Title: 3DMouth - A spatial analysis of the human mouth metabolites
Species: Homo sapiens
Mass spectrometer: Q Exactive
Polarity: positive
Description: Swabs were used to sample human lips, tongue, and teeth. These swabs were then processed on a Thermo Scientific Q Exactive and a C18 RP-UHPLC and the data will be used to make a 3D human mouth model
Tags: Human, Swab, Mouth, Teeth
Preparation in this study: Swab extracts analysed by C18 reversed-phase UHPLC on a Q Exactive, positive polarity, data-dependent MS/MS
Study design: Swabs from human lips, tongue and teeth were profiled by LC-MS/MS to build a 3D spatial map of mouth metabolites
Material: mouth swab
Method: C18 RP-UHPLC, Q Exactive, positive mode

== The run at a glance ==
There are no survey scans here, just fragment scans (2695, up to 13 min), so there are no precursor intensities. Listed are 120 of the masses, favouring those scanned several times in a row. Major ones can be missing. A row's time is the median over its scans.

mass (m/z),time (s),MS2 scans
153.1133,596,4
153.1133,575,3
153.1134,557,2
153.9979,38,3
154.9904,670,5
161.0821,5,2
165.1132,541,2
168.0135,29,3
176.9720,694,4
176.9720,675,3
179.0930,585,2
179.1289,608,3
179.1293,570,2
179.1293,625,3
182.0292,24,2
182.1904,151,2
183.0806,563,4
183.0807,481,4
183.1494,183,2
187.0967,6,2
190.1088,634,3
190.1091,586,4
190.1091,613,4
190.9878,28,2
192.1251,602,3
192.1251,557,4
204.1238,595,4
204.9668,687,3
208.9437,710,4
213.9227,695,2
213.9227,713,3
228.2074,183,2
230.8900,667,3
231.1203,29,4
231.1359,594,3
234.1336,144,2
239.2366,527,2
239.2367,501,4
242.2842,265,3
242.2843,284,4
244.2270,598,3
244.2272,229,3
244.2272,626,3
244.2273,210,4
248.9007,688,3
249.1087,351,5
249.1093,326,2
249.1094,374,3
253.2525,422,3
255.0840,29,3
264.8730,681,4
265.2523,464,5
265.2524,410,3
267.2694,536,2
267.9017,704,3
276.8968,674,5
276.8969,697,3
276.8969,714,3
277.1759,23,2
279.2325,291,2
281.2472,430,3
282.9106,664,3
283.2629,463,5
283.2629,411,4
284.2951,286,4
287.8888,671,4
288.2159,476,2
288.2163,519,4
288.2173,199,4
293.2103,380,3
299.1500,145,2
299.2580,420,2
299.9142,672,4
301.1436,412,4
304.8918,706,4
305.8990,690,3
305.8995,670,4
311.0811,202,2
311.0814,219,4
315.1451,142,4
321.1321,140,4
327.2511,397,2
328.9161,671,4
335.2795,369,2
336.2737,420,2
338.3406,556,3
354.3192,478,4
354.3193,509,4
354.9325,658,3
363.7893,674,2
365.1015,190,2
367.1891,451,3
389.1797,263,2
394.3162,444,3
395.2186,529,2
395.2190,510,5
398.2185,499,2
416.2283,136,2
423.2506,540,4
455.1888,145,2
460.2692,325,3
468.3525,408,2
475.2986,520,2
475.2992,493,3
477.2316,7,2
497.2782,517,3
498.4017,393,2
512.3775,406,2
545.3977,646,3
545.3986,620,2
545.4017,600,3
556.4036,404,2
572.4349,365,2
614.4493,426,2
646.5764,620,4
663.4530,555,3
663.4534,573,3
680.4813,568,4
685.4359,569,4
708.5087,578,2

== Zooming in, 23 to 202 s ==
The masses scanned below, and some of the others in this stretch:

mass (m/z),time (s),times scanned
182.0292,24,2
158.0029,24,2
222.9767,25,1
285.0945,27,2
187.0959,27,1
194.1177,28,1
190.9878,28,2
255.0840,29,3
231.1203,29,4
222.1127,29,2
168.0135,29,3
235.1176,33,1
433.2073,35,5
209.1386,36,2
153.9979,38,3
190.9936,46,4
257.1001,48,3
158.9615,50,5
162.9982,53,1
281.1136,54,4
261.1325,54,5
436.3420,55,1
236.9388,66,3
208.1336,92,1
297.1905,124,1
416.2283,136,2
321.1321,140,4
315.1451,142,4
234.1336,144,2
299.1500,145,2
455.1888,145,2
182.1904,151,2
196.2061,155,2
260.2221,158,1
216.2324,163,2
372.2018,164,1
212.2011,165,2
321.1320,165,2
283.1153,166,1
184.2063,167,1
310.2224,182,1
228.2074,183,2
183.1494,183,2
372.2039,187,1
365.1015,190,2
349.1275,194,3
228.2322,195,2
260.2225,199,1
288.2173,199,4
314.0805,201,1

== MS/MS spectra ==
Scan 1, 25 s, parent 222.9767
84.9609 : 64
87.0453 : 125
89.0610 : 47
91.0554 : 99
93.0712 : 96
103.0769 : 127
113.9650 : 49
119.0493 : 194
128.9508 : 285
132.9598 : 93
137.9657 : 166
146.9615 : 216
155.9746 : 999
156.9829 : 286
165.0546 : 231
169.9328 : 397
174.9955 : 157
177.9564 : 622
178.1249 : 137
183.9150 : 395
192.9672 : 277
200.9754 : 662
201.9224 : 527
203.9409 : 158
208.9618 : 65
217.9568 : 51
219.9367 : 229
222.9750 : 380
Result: Likely inorganic or metal-containing ion. Confidence 0.80.

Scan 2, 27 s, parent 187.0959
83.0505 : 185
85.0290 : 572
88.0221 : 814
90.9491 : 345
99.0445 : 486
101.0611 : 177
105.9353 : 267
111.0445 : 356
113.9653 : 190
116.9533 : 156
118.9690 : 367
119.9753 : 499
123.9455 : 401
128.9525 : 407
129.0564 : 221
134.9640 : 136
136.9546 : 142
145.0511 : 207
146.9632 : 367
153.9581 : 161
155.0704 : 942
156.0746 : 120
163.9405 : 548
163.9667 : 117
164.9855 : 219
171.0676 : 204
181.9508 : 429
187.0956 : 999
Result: Precursor loses CH4O to 155.0704. Fragments with one fitting formula: 101.0611 C5H9O2+, 85.0290 C4H5O2+, 83.0505 C5H7O+.

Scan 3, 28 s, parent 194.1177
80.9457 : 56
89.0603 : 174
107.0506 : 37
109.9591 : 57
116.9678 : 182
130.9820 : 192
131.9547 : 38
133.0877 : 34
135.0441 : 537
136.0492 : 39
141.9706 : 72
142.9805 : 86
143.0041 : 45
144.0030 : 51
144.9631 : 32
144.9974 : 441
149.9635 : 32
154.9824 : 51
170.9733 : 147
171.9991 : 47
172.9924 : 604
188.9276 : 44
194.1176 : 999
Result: Best ion formula, uncertain: C11H16NO2+.

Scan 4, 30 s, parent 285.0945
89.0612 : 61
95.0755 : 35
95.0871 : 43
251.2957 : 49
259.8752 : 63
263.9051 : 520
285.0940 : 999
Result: Best ion formula, uncertain: C11H18NaO7+. This ion alone may not settle the call.

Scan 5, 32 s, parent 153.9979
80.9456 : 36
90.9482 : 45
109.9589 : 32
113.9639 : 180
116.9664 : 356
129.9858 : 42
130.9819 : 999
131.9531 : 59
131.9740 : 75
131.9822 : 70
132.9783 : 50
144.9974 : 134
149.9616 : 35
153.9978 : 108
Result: Likely inorganic or metal-containing ion. Confidence 0.80.

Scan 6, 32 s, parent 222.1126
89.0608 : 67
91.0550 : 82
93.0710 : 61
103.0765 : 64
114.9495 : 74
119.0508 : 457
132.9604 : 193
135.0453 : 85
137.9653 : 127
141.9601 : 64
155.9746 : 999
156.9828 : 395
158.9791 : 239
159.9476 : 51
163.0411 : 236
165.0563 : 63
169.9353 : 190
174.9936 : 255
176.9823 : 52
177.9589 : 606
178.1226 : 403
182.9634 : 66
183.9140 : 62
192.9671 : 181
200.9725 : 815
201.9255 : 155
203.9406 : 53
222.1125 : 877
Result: Ion formula C12H16NO3+; adduct and structure open. A better scan would help confirm this. Much of the strong signal is not assigned to this ion.

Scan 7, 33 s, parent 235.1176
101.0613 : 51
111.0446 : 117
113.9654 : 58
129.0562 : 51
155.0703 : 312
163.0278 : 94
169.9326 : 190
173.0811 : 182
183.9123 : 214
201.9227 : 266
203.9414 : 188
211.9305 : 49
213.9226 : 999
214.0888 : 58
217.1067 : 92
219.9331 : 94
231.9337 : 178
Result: Likely formula C10H18O6 ([M+H]+, ion C10H19O6+). Much of the strong signal is not assigned to this ion.

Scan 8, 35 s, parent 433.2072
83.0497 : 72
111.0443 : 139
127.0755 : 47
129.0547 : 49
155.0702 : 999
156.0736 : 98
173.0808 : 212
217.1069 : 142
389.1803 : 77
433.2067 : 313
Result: [M+H]+ of C20H32O10; best candidate, uncertain: 1,4,7,14,17,20-hexaoxacyclohexacosane-8,13,21,26-tetrone, O=C1CCCCC(=O)OCCOCCOC(=O)CCCCC(=O)OCCOCCO1. Confidence 0.67.
Peaks:
83.0497 C5H7O+
111.0443 C6H7O2+
127.0755 C7H11O2+
129.0547 C6H9O3+
155.0702 C8H11O3+
173.0808 C8H13O4+
217.1069 C10H17O5+
389.1803 C18H29O9+ (loss of C2H4O)
433.2067 C20H33O10+ precursor
Candidates for C20H32O10 [M+H]+, with the chance of each:
1,4,7,14,17,20-hexaoxacyclohexacosane-8,13,21,26-tetrone, O=C1CCCCC(=O)OCCOCCOC(=O)CCCCC(=O)OCCOCCO1 (0.67)
not listed (0.33)

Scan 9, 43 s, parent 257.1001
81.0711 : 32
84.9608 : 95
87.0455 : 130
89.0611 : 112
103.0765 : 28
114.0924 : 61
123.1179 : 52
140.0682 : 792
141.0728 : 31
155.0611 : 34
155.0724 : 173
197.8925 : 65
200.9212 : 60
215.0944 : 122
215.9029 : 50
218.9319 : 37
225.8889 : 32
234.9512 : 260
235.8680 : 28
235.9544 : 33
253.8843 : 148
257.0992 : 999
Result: Ion formula C10H18NaO6+; adduct and structure open. This ion alone may not settle the call.

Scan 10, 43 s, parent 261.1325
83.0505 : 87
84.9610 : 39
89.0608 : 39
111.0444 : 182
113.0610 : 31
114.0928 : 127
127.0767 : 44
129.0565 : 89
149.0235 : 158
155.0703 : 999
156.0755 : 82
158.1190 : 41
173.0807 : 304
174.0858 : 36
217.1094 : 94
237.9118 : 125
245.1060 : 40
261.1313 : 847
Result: Probably not a sample metabolite as such: magnesium adduct ion, MgC12H19N3O2+. Confidence 0.65.

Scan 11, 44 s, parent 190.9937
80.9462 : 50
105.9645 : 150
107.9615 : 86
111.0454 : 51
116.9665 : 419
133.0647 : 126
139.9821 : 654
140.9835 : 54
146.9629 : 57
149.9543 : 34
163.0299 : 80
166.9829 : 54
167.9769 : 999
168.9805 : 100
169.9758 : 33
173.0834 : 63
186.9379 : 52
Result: Likely inorganic or metal-containing ion. Confidence 0.80.

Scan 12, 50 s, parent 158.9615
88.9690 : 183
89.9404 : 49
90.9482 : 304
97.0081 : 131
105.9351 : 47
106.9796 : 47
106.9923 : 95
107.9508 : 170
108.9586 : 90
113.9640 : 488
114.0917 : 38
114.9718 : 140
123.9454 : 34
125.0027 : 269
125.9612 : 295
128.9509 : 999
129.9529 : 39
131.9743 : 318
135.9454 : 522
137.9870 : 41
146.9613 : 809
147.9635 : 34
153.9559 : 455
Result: Likely salt cluster ion. Confidence 0.80.

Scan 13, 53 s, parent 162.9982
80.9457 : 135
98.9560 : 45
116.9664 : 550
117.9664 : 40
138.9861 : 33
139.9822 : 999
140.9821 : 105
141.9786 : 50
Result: Likely inorganic or metal-containing ion. Confidence 0.80.

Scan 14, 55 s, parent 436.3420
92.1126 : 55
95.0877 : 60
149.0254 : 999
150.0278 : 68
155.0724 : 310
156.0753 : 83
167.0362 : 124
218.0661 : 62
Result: Best ion formula, uncertain: C26H46NO4+. A better scan would help confirm this. Confidence 0.75.
Peaks:
149.0254 C8H5O3+
155.0724 C8H11O3+
167.0362 C8H7O4+
Candidates for C26H42O4 [M+NH4]+, with the chance of each:
Dinonyl phthalate, CCCCCCCCCOC(=O)c1ccccc1C(=O)OCCCCCCCCC (0.07)
bis(2-ethylheptyl) benzene-1,2-dicarboxylate, CCCCCC(CC)COC(=O)c1ccccc1C(=O)OCC(CC)CCCCC (0.04)
Di(2,6-dimethyl-4-heptyl) phthalate, CC(C)CC(CC(C)C)OC(=O)c1ccccc1C(=O)OC(CC(C)C)CC(C)C (0.03)
dinonan-2-yl benzene-1,3-dicarboxylate, CCCCCCCC(C)OC(=O)c1cccc(C(=O)OC(C)CCCCCCC)c1 (0.03)
not listed (0.83)

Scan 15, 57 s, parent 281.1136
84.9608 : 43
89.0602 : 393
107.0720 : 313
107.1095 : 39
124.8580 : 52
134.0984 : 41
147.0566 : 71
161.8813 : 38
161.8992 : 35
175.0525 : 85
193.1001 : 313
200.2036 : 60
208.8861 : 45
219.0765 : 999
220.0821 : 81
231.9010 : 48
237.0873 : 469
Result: Best ion formula, uncertain: C13H17N2O5+. A better scan would help confirm this. Confidence 0.67.
Peaks:
89.0602 C4H9O2+
107.0720 C4H11O3+
134.0984 C9H12N+
147.0566 C8H7N2O+
175.0525 C9H7N2O2+
219.0765 C11H11N2O3+ (loss of C2H6O2)
237.0873 C11H13N2O4+ (loss of C2H4O)
Candidates for C13H18N2O6 [M+H-H2O]+, with the chance of each:
Cc1ccc(NC(=O)OCCO)cc1NC(=O)OCCO (0.16)
not listed (0.84)

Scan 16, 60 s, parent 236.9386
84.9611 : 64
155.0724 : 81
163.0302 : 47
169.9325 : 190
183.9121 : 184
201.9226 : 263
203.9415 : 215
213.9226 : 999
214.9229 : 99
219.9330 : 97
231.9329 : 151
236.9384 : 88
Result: Likely inorganic or metal-containing ion. Confidence 0.80.

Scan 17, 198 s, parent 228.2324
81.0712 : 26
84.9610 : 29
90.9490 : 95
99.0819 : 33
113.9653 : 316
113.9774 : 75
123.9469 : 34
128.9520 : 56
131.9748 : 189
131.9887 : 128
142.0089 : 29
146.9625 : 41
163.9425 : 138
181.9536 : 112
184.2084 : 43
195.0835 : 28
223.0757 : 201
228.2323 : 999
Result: Ion formula C14H30NO+; adduct and structure open. A better scan would help confirm this.

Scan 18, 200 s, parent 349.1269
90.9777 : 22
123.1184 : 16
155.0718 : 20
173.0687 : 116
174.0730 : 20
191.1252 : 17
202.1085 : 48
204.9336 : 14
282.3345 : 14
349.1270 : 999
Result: Fragments with one fitting formula: 155.0718 C8H11O3+, 123.1184 C9H15+.

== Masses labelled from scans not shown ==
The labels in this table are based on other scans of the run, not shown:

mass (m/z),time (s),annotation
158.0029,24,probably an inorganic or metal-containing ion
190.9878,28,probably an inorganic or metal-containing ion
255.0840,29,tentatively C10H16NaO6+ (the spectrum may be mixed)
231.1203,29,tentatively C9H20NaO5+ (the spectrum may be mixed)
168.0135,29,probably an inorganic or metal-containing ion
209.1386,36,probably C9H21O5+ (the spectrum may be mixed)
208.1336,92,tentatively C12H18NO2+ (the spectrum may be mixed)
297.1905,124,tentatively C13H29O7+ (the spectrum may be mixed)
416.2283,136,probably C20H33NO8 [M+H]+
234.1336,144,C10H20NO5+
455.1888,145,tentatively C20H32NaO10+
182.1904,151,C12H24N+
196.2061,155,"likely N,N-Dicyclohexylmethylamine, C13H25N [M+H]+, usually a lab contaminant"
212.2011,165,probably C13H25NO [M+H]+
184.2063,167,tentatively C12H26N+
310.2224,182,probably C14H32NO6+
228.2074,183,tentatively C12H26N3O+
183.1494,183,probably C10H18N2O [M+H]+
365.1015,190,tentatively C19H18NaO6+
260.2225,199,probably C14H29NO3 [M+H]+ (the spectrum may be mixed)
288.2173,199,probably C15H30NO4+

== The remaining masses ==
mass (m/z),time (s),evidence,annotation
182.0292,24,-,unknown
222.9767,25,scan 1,probably an inorganic or metal-containing ion
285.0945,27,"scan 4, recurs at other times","tentatively C11H18NaO7+ (perhaps background, or a peak's tail)"
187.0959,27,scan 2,unknown
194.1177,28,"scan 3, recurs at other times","tentatively C11H16NO2+ (perhaps background, or a peak's tail)"
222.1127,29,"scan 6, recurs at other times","probably C12H16NO3+ (the spectrum may be mixed) (perhaps background, or a peak's tail)"
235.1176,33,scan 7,probably C10H18O6 [M+H]+ (the spectrum may be mixed)
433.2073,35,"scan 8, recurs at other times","tentatively 1,4,7,14,17,20-hexaoxacyclohexacosane-8,13,21,26-tetrone, C20H32O10 [M+H]+, usually a lab contaminant (perhaps background, or a peak's tail)"
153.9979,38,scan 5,probably an inorganic or metal-containing ion
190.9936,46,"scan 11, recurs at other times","probably an inorganic or metal-containing ion (perhaps background, or a peak's tail)"
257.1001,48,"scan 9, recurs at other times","probably C10H18NaO6+ (perhaps background, or a peak's tail)"
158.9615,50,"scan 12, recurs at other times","probably a salt cluster ion (perhaps background, or a peak's tail)"
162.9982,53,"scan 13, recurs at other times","probably an inorganic or metal-containing ion (perhaps background, or a peak's tail)"
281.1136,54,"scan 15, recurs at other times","tentatively C13H17N2O5+ (perhaps background, or a peak's tail)"
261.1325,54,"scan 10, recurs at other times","probably a magnesium adduct ion (perhaps background, or a peak's tail)"
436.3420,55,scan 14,tentatively C26H46NO4+
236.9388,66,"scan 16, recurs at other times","probably an inorganic or metal-containing ion (perhaps background, or a peak's tail)"
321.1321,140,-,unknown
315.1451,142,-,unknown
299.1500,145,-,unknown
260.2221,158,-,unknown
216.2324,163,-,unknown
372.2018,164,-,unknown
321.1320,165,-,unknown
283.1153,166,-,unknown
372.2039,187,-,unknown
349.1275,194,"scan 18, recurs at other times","unknown (perhaps background, or a peak's tail)"
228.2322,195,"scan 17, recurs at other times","probably C14H30NO+ (perhaps background, or a peak's tail)"
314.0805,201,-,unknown